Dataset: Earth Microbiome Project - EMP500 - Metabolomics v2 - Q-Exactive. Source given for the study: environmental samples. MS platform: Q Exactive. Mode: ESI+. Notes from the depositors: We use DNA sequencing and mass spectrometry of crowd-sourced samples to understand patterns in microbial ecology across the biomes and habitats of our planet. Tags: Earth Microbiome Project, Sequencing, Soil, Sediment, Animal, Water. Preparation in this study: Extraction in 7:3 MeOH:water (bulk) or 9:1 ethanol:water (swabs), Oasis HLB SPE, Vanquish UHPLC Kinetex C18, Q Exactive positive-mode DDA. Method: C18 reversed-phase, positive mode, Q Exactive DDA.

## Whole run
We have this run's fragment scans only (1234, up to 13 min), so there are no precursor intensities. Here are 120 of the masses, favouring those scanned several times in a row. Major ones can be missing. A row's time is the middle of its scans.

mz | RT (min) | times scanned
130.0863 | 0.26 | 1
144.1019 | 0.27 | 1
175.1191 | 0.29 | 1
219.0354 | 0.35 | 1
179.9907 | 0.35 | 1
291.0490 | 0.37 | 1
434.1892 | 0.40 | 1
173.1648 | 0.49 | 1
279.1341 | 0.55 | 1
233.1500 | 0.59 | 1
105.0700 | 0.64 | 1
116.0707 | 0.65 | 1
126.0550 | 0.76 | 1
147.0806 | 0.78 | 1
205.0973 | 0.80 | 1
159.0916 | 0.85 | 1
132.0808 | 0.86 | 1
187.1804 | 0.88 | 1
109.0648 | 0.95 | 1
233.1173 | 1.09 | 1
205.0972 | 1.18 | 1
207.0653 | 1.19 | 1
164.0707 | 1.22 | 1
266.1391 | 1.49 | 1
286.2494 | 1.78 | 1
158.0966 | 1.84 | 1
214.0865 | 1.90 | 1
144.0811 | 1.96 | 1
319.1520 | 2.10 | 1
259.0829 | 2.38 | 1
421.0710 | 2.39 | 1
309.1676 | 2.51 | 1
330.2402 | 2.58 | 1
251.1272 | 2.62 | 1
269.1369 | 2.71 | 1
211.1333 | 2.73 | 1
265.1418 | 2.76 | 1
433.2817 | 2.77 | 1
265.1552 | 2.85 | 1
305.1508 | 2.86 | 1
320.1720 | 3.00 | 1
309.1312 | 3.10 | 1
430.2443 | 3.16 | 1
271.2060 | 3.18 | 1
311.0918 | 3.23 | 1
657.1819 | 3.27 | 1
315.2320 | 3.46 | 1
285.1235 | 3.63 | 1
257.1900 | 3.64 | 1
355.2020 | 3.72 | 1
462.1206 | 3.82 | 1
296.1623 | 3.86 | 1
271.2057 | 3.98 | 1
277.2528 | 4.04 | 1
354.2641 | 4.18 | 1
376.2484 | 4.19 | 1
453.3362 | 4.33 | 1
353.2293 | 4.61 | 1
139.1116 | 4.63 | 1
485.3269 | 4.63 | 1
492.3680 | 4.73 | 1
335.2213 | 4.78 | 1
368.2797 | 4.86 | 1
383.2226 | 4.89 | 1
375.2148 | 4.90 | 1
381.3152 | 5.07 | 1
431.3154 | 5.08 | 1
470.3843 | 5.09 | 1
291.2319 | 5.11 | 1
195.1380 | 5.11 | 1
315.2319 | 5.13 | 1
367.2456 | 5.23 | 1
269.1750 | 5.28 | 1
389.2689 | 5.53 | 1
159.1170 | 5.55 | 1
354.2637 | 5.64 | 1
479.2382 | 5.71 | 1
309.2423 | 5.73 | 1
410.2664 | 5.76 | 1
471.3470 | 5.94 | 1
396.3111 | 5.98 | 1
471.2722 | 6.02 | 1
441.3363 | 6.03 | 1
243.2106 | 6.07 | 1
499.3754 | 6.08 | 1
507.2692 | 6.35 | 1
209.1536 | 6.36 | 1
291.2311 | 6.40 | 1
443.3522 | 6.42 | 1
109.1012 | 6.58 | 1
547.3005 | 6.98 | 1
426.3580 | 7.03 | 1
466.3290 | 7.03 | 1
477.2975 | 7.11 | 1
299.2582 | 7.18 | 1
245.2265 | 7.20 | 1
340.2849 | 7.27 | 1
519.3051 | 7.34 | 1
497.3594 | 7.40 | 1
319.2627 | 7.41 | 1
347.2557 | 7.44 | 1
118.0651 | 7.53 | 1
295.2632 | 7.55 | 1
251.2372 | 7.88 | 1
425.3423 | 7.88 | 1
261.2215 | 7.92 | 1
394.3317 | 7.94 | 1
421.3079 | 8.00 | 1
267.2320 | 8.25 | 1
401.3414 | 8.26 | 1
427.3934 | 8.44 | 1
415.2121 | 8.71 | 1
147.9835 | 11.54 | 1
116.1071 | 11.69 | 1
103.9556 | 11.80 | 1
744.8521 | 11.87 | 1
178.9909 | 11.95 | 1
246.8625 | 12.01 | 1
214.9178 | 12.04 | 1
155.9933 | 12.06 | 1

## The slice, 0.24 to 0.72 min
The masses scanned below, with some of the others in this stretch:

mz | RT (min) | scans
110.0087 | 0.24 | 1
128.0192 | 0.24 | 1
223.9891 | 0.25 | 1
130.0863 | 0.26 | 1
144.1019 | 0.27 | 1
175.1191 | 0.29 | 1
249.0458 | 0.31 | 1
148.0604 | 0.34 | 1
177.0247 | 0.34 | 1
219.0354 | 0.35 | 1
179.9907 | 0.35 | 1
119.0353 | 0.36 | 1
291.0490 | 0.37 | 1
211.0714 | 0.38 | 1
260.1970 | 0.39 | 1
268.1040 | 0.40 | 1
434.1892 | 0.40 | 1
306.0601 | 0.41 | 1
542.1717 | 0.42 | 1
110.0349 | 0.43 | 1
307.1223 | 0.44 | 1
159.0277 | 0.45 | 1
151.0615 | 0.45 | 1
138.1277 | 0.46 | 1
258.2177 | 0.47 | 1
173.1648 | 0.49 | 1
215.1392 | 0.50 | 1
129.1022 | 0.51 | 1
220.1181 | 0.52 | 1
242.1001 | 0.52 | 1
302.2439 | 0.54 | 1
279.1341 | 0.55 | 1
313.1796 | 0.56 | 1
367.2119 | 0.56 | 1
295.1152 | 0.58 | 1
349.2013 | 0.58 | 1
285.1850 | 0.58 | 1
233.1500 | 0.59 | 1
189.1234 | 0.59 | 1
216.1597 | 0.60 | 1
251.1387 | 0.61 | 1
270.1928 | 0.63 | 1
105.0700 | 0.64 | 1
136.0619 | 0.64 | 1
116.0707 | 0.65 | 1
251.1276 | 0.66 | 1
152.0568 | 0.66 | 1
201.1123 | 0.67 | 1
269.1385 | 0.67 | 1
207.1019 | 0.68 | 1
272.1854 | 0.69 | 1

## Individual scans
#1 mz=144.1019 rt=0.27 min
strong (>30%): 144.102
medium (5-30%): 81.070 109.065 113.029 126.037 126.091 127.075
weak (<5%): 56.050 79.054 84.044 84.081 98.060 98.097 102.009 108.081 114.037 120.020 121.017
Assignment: Composition C7H14NO2+; not identified further.
Peak assignments: m/z 144.102 precursor | m/z 127.075 C7H11O2+ loss of NH3 | m/z 126.091 C7H12NO+ loss of H2O | m/z 109.065 C7H9O+ loss of H2O + NH3 | m/z 108.081 C7H10N+ loss of 2 H2O | m/z 98.097 C6H12N+ loss of CH2O2 | m/z 98.060 C5H8NO+ loss of C2H6O | m/z 84.081 C5H10N+ loss of C2H4O2 | m/z 84.044 C4H6NO+ loss of C3H8O | m/z 81.070 C6H9+ loss of CH5NO2 | m/z 79.054 C6H7+ | m/z 56.050 C3H6N+ loss of C4H8O2

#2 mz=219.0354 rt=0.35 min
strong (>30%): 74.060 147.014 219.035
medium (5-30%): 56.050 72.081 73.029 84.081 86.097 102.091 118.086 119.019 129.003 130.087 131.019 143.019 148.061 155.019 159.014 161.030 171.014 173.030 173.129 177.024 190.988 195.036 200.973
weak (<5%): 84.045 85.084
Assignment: Precursor loses C2H2O to 177.024, CH2O2 to 173.030, C2H4O2 to 159.014, CH2O2 + H2O to 155.019. Low-mass fragments fit 148.061 C5H10NO4+. No formula scored well. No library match.

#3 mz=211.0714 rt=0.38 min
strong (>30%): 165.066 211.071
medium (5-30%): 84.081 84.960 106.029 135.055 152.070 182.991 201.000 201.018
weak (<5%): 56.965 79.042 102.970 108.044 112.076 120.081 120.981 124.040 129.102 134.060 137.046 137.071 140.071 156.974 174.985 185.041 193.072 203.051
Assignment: [M+H]+ of C9H10N2O4; best candidate, uncertain: 2-hydroxy-3-(pyridine-3-carbonylamino)propanoic acid, O=C(NCC(O)C(=O)O)c1cccnc1. Class: Pyridines and derivatives.
Peak assignments: m/z 211.071 precursor | m/z 165.066 C8H9N2O2+ loss of CH2O2 | m/z 152.070 C8H10NO2+ loss of CHNO2 | m/z 135.055 C7H7N2O+ loss of C2H4O3 | m/z 134.060 C8H8NO+ loss of CH3NO3 | m/z 124.040 C6H6NO2+ loss of C3H5NO2 | m/z 106.029 C6H4NO+
Candidates for C9H10N2O4 [M+H]+, with the chance of each: 2-hydroxy-3-(pyridine-3-carbonylamino)propanoic acid, O=C(NCC(O)C(=O)O)c1cccnc1, p=60% | not listed, p=40%

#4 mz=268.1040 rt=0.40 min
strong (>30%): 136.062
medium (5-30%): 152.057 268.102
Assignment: Likely Adenosine, Nc1ncnc2c1ncn2C1OC(CO)C(O)C1O or a close isomer (C10H13N5O4, [M+H]+).
Peak assignments: m/z 268.102 precursor | m/z 152.057 C5H6N5O+ | m/z 136.062 C5H6N5+
Candidates for C10H13N5O4 [M+H]+, with the chance of each: Adenosine, Nc1ncnc2c1ncn2C1OC(CO)C(O)C1O, p=41% | not listed, p=59%

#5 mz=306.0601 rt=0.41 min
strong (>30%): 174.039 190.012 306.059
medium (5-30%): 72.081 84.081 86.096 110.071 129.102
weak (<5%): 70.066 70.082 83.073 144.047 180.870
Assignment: Comes out with scan 4, and together they fit one molecule, C10H13N5O4, as [M+H]+ there and [M+K]+ here. Likely Adenosine, Nc1ncnc2c1ncn2C1OC(CO)C(O)C1O or a close isomer (C10H13N5O4, [M+K]+). Another ion of the same compound would help confirm this.
Peak assignments: m/z 306.059 precursor | m/z 190.012 C5H5KN5O+ | m/z 110.071 C5H8N3+ | m/z 84.081 C5H10N+ | m/z 72.081 C4H10N+ | m/z 70.066 C4H8N+

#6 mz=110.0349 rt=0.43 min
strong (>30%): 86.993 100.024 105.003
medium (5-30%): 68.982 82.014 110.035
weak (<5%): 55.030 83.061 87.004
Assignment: Composition C4H4N3O+; not identified further. May be an in-source fragment. Some main peaks are unassigned, so the spectrum may be mixed.

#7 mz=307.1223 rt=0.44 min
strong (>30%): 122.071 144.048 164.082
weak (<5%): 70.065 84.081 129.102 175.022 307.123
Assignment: Ion C14H19N4O2S+, likely [M]+ of C14H19N4O2S; structure open. Class: Diazines.
Peak assignments: m/z 307.123 precursor | m/z 164.082 C8H10N3O+ | m/z 144.048 C6H10NOS+ | m/z 122.071 C6H8N3+ | m/z 84.081 C5H10N+
Candidates for C14H19N4O2S [M]+, with the chance of each: CC(=O)Nc1nc(C)ncc1C[n+]1csc(CCO)c1C (in silico), p=20% | CC(=O)OCCc1sc[n+](Cc2cnc(C)nc2N)c1C, p=9% | CC(=O)Nc1ccc(C[n+]2csc(CCO)c2C)c(N)n1, p=3% | not listed, p=68%

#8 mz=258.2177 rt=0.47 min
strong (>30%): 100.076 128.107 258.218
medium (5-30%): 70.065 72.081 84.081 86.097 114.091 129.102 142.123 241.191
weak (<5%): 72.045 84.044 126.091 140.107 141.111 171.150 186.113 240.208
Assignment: Ion C13H28N3O2+, likely [M+H]+ of C13H27N3O2; structure open.
Peak assignments: m/z 258.218 precursor | m/z 241.191 C13H25N2O2+ loss of NH3 | m/z 240.208 C13H26N3O+ loss of H2O | m/z 142.123 C8H16NO+ | m/z 129.102 C6H13N2O+ | m/z 128.107 C7H14NO+ | m/z 114.091 C6H12NO+ | m/z 100.076 C5H10NO+ | m/z 86.097 C5H12N+ | m/z 84.081 C5H10N+ | m/z 72.081 C4H10N+ | m/z 70.065 C4H8N+
Candidates for C13H27N3O2 [M+H]+, with the chance of each: CCCC(=O)NCCCCNCCCNC(C)=O (in silico), p=12% | CCCC(=O)NCCCNCCCCNC(C)=O (in silico), p=7% | not listed, p=81%

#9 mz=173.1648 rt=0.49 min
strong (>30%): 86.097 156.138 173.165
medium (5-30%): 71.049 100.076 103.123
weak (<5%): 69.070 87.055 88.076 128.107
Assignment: Ion C9H21N2O+, likely [M+H]+ of C9H20N2O; structure open.
Peak assignments: m/z 173.165 precursor | m/z 156.138 C9H18NO+ loss of NH3 | m/z 103.123 C5H15N2+ loss of C4H6O | m/z 100.076 C5H10NO+ loss of C4H11N | m/z 86.097 C5H12N+ loss of C4H9NO | m/z 71.049 C4H7O+
Candidates for C9H20N2O [M+H]+, with the chance of each: N-(5-aminopentyl)butanamide, CCCC(=O)NCCCCCN (in silico), p=11% | N-(5-aminopentyl)-2-methylpropanamide, CC(C)C(=O)NCCCCCN, p=5% | not listed, p=84%

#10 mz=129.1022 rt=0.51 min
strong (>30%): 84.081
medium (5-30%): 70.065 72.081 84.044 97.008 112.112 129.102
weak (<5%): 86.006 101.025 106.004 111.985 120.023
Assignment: Composition C6H13N2O+; not identified further.
Peak assignments: m/z 129.102 precursor | m/z 84.081 C5H10N+ loss of CH3NO | m/z 84.044 C4H6NO+ loss of C2H7N | m/z 72.081 C4H10N+ loss of C2H3NO | m/z 70.065 C4H8N+ loss of C2H5NO

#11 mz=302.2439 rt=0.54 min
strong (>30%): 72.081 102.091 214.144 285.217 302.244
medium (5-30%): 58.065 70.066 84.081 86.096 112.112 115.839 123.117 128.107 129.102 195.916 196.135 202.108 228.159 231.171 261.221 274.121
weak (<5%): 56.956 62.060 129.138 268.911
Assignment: Ion C15H32N3O3+, likely [M+H]+ of C15H31N3O3; structure open.
Peak assignments: m/z 302.244 precursor | m/z 285.217 C15H29N2O3+ loss of NH3 | m/z 231.171 C11H23N2O3+ loss of C4H9N | m/z 228.159 C12H22NO3+ loss of C3H10N2 | m/z 214.144 C11H20NO3+ loss of C4H12N2 | m/z 129.138 C7H17N2+ | m/z 129.102 C6H13N2O+ | m/z 128.107 C7H14NO+ | m/z 123.117 C9H15+ | m/z 112.112 C7H14N+ | m/z 102.091 C5H12NO+ | m/z 86.096 C5H12N+ | m/z 84.081 C5H10N+ | m/z 72.081 C4H10N+ | m/z 70.066 C4H8N+ | m/z 62.060 C2H8NO+ | m/z 58.065 C3H8N+
Candidates for C15H31N3O3 [M+H]+, with the chance of each: NCCCCNCCCNC(=O)CCCCCCC(=O)O (in silico), p=17% | NCCCNCCCCNC(=O)CCCCCCC(=O)O (in silico), p=3% | not listed, p=80%

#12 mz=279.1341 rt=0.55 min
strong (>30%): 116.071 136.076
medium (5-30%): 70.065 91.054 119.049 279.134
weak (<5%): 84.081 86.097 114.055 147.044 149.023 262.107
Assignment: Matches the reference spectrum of tyrosyl-proline. Formula C14H18N2O4, ion [M+H]+, structure NC(Cc1ccc(O)cc1)C(=O)N1CCCC1C(=O)O.
Peak assignments: m/z 279.134 precursor | m/z 262.107 C14H16NO4+ loss of NH3 | m/z 147.044 C9H7O2+ | m/z 136.076 C8H10NO+ tyrosine immonium | m/z 119.049 C8H7O+ | m/z 116.071 C5H10NO2+ (piece *N1CCCC1C(=O)O) | m/z 114.055 C5H8NO2+ (piece *N1CCCC1C(=O)O) | m/z 91.054 C7H7+ benzyl/tropylium | m/z 70.065 C4H8N+ pyrrolinium (proline/pyrrolidine immonium)

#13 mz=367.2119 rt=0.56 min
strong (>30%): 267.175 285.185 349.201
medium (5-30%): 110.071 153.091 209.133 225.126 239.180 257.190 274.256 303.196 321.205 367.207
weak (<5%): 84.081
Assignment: Ion C20H31O6+, likely [M+H]+ of C20H30O6; structure open.
Peak assignments: m/z 349.201 C20H29O5+ loss of H2O | m/z 303.196 C19H27O3+ loss of CH2O2 + H2O | m/z 285.185 C19H25O2+ | m/z 267.175 C19H23O+ | m/z 257.190 C18H25O+ | m/z 239.180 C18H23+ | m/z 153.091 C9H13O2+

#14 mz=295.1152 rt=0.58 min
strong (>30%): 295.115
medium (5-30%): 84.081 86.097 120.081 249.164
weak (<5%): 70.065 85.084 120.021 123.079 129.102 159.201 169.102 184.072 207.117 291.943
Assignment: Low-mass fragments fit 129.102 C6H13N2O+, 120.081 C8H10N+, 86.097 C5H12N+, 84.081 C5H10N+, 70.065 C4H8N+. Possible markers: 120.081 (phenylalanine immonium), 84.081 (lysine or pipecolate immonium), 70.065 (proline immonium). No formula scored well. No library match.

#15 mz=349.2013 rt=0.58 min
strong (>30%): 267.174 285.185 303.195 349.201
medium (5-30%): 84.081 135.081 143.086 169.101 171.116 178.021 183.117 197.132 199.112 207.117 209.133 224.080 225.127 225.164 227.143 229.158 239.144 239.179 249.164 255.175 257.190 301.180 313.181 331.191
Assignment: Comes out with scan 13, and together they fit one molecule, C20H30O6, as [M+H]+ there and [M+H-H2O]+ here. That would make the ion C20H29O5+.
Peak assignments: m/z 349.201 precursor | m/z 331.191 C20H27O4+ loss of H2O | m/z 313.181 C20H25O3+ loss of 2 H2O | m/z 303.195 C19H27O3+ loss of CH2O2 | m/z 301.180 C19H25O3+ loss of CH4O2 | m/z 285.185 C19H25O2+ loss of CH2O2 + H2O | m/z 267.174 C19H23O+ | m/z 257.190 C18H25O+ loss of C2H4O4 | m/z 255.175 C18H23O+ loss of C2H6O4 | m/z 249.164 C19H21+ | m/z 239.179 C18H23+ | m/z 229.158 C16H21O+ | m/z 227.143 C16H19O+ | m/z 225.164 C17H21+ | m/z 199.112 C14H15O+ | m/z 197.132 C15H17+ | m/z 183.117 C14H15+ | m/z 169.101 C13H13+ | m/z 143.086 C11H11+ | m/z 135.081 C9H11O+

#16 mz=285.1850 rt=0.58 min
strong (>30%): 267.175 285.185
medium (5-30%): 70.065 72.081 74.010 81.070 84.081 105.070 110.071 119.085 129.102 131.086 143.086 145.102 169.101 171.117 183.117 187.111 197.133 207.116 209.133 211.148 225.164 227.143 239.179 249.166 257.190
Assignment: Precursor ion composition C19H25O2+; no structure assigned.
Peak assignments: m/z 285.185 precursor | m/z 267.175 C19H23O+ loss of H2O | m/z 257.190 C18H25O+ loss of CO | m/z 239.179 C18H23+ loss of CH2O2 | m/z 227.143 C16H19O+ loss of C3H6O | m/z 225.164 C17H21+ loss of C2H4O2 | m/z 211.148 C16H19+ loss of C3H6O2 | m/z 209.133 C16H17+ loss of C3H8O2 | m/z 197.133 C15H17+ loss of C4H8O2 | m/z 187.111 C13H15O+ loss of C6H10O | m/z 183.117 C14H15+ | m/z 171.117 C13H15+ | m/z 169.101 C13H13+ | m/z 145.102 C11H13+ | m/z 143.086 C11H11+ | m/z 131.086 C10H11+ | m/z 119.085 C9H11+ | m/z 105.070 C8H9+ | m/z 81.070 C6H9+

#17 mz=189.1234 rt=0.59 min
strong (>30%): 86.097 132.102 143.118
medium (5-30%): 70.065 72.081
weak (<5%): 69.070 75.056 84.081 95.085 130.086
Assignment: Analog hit: Gly-Val | CC(C)C(NC(=O)CN)C(=O)O | [M+H]+ | delta +14.0157 | +CH2. Likely C8H16N2O3, observed as [M+H]+. Most simply one more CH2 (methylated form or homolog), position undetermined.
Peak assignments: m/z 143.118 C7H15N2O+ loss of CH2O2 | m/z 132.102 C6H14NO2+ loss of C2H3NO | m/z 130.086 C6H12NO2+ loss of C2H5NO | m/z 86.097 C5H12N+ | m/z 84.081 C5H10N+ | m/z 72.081 C4H10N+ | m/z 70.065 C4H8N+ | m/z 69.070 C5H9+

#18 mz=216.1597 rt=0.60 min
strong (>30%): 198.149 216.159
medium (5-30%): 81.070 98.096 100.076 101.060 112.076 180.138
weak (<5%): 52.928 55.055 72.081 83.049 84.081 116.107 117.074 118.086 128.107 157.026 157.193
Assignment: Ion C11H22NO3+, likely [M+H]+ of C11H21NO3; structure open.
Peak assignments: m/z 216.159 precursor | m/z 198.149 C11H20NO2+ loss of H2O | m/z 180.138 C11H18NO+ loss of 2 H2O | m/z 128.107 C7H14NO+ loss of C4H8O2 | m/z 118.086 C5H12NO2+ loss of C6H10O | m/z 116.107 C6H14NO+ | m/z 112.076 C6H10NO+ | m/z 101.060 C5H9O2+ | m/z 100.076 C5H10NO+ | m/z 98.096 C6H12N+ | m/z 84.081 C5H10N+ | m/z 83.049 C5H7O+ | m/z 81.070 C6H9+ | m/z 72.081 C4H10N+ | m/z 55.055 C4H7+

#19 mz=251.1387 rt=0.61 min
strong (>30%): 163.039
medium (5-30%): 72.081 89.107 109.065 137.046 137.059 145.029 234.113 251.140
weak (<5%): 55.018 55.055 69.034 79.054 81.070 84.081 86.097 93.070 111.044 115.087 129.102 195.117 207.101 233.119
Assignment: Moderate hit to Caffeoyl putrescin, NCCCCNC(=O)C=Cc1ccc(O)c(O)c1; C13H18N2O3 as [M+H]+. The formula is firmer than the structure.
Peak assignments: m/z 251.140 precursor | m/z 234.113 C13H16NO3+ loss of NH3 | m/z 163.039 C9H7O3+ loss of C4H12N2 | m/z 115.087 C5H11N2O+ | m/z 89.107 C4H13N2+ | m/z 79.054 C6H7+ | m/z 72.081 C4H10N+

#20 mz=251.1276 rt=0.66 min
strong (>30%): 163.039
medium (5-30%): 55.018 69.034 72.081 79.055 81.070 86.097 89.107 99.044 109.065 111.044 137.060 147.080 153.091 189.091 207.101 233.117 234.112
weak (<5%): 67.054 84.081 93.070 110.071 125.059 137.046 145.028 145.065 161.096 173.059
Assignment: Ion C14H19O4+, likely [M+H]+ of C14H18O4; structure open.
Peak assignments: m/z 233.117 C14H17O3+ loss of H2O | m/z 207.101 C12H15O3+ loss of C2H4O | m/z 189.091 C12H13O2+ loss of C2H6O2 | m/z 173.059 C11H9O2+ | m/z 163.039 C9H7O3+ loss of C5H12O | m/z 153.091 C9H13O2+ loss of C5H6O2 | m/z 147.080 C10H11O+ | m/z 145.065 C10H9O+ | m/z 137.060 C8H9O2+ | m/z 111.044 C6H7O2+ | m/z 109.065 C7H9O+ | m/z 99.044 C5H7O2+ | m/z 81.070 C6H9+ | m/z 79.055 C6H7+ | m/z 69.034 C4H5O+ | m/z 55.018 C3H3O+
Candidates for C14H18O4 [M+H]+, with the chance of each: 1-(3,4-dihydroxyphenyl)-5-hydroxyoct-1-en-3-one, CCCC(O)CC(=O)C=Cc1ccc(O)c(O)c1, p=38% | 1-(3,4-dihydroxyphenyl)-8-hydroxyoct-1-en-3-one, O=C(C=Cc1ccc(O)c(O)c1)CCCCCO, p=3% | not listed, p=59%

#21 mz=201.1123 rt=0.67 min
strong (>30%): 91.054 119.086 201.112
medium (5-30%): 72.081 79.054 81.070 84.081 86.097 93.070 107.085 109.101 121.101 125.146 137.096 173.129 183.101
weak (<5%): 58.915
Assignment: The ion is best explained as C10H17O4+.
Peak assignments: m/z 201.112 precursor | m/z 183.101 C10H15O3+ loss of H2O | m/z 137.096 C9H13O+ loss of CH2O2 + H2O | m/z 119.086 C9H11+ | m/z 109.101 C8H13+ loss of C2H4O4 | m/z 107.085 C8H11+ loss of C2H6O4 | m/z 93.070 C7H9+ | m/z 91.054 C7H7+ | m/z 81.070 C6H9+ | m/z 79.054 C6H7+

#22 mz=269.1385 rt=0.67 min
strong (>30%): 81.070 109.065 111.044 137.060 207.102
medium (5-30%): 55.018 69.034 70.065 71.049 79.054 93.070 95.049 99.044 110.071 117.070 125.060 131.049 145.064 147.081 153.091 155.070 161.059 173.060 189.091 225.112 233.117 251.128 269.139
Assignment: Composition C14H21O5+; not identified further.
Peak assignments: m/z 269.139 precursor | m/z 251.128 C14H19O4+ loss of H2O | m/z 233.117 C14H17O3+ loss of 2 H2O | m/z 225.112 C12H17O4+ loss of C2H4O | m/z 207.102 C12H15O3+ loss of C2H6O2 | m/z 189.091 C12H13O2+ | m/z 173.060 C11H9O2+ | m/z 155.070 C8H11O3+ | m/z 153.091 C9H13O2+ | m/z 147.081 C10H11O+ | m/z 145.064 C10H9O+ | m/z 137.060 C8H9O2+ | m/z 131.049 C9H7O+ | m/z 125.060 C7H9O2+ | m/z 117.070 C9H9+ | m/z 111.044 C6H7O2+ | m/z 109.065 C7H9O+ | m/z 99.044 C5H7O2+ | m/z 95.049 C6H7O+ | m/z 93.070 C7H9+ | m/z 81.070 C6H9+ | m/z 79.054 C6H7+ | m/z 71.049 C4H7O+ | m/z 69.034 C4H5O+ | m/z 55.018 C3H3O+

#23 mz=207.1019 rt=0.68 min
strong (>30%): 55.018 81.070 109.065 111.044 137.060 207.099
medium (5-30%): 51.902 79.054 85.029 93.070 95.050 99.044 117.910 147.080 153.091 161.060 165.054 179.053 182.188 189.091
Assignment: Composition C12H15O3+; not identified further.
Peak assignments: m/z 207.099 precursor | m/z 189.091 C12H13O2+ loss of H2O | m/z 165.054 C9H9O3+ loss of C3H6 | m/z 161.060 C10H9O2+ loss of C2H6O | m/z 153.091 C9H13O2+ loss of C3H2O | m/z 147.080 C10H11O+ loss of C2H4O2 | m/z 137.060 C8H9O2+ loss of C4H6O | m/z 111.044 C6H7O2+ loss of C6H8O | m/z 109.065 C7H9O+ loss of C5H6O2 | m/z 99.044 C5H7O2+ | m/z 95.050 C6H7O+ | m/z 93.070 C7H9+ | m/z 85.029 C4H5O2+ | m/z 81.070 C6H9+ | m/z 79.054 C6H7+ | m/z 55.018 C3H3O+

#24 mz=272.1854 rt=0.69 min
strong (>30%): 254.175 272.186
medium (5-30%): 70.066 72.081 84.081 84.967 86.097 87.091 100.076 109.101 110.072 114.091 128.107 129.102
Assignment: Tentative composition C14H26NO4+.
Peak assignments: m/z 272.186 precursor | m/z 254.175 C14H24NO3+ loss of H2O | m/z 128.107 C7H14NO+ | m/z 114.091 C6H12NO+ | m/z 109.101 C8H13+ | m/z 100.076 C5H10NO+ | m/z 86.097 C5H12N+ | m/z 84.081 C5H10N+ | m/z 72.081 C4H10N+ | m/z 70.066 C4H8N+

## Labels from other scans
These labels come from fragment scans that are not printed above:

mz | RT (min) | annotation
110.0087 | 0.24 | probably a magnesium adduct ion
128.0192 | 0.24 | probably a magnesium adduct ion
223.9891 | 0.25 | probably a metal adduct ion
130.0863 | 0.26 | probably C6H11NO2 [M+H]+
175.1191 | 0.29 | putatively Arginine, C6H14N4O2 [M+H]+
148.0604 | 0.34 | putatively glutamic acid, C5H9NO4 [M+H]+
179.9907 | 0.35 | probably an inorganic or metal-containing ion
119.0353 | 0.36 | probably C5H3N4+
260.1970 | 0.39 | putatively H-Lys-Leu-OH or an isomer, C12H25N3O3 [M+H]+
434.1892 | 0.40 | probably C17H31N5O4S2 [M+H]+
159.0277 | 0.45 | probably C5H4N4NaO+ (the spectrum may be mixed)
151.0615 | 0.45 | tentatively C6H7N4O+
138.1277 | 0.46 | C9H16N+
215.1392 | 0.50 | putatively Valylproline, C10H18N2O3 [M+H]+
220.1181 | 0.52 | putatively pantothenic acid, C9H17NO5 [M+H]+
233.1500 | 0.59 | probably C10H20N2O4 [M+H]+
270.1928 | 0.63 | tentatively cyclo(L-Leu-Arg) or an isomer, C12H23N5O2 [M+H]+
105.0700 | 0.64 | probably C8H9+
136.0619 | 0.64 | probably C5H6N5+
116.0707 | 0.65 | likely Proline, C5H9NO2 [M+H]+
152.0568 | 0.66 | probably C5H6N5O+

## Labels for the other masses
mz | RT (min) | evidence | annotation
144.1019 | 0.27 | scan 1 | C7H14NO2+
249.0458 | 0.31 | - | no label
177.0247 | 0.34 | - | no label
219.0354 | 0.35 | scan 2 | no label
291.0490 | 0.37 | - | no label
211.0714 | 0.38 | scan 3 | tentatively 2-hydroxy-3-(pyridine-3-carbonylamino)propanoic acid, C9H10N2O4 [M+H]+
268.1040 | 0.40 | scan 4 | likely Adenosine or an isomer, C10H13N5O4 [M+H]+
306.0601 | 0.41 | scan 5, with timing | probably [M+K]+ of the molecule that gives 268.1040 (likely Adenosine or an isomer)
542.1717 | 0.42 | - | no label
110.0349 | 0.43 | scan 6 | probably C4H4N3O+ (the spectrum may be mixed)
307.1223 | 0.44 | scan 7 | probably C14H19N4O2S [M]+
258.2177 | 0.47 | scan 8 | probably C13H27N3O2 [M+H]+
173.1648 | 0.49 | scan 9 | probably C9H20N2O [M+H]+
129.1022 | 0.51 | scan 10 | C6H13N2O+
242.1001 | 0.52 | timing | probably [M+Na]+ of the molecule that gives 220.1181 (putatively pantothenic acid)
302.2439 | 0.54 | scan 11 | probably C15H31N3O3 [M+H]+
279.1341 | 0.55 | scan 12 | putatively tyrosyl-proline, C14H18N2O4 [M+H]+
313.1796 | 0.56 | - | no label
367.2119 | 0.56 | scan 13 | probably C20H30O6 [M+H]+
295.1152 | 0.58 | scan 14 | no label
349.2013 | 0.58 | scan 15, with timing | probably [M+H-H2O]+ of the molecule that gives 367.2119 (C20H30O6)
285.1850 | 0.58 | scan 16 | C19H25O2+
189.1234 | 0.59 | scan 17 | probably C8H16N2O3 [M+H]+
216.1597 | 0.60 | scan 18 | probably C11H21NO3 [M+H]+
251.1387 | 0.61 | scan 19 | tentatively Caffeoyl putrescin or an isomer, C13H18N2O3 [M+H]+
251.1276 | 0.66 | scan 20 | probably C14H18O4 [M+H]+
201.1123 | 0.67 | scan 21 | C10H17O4+
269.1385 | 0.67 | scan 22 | C14H21O5+
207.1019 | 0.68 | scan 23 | C12H15O3+
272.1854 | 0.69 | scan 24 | tentatively C14H26NO4+

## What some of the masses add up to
- At 0.40 min, 2 masses probably come from one molecule, likely Adenosine or an isomer (C10H13N5O4): 268.1040 [M+H]+ and 306.0601 [M+K]+.
- At 0.52 min, 2 masses probably come from one molecule, putatively pantothenic acid (C9H17NO5): 220.1181 [M+H]+ and 242.1001 [M+Na]+.
- At 0.56 min, 2 masses probably come from one molecule, C20H30O6: 367.2119 [M+H]+ and 349.2013 [M+H-H2O]+.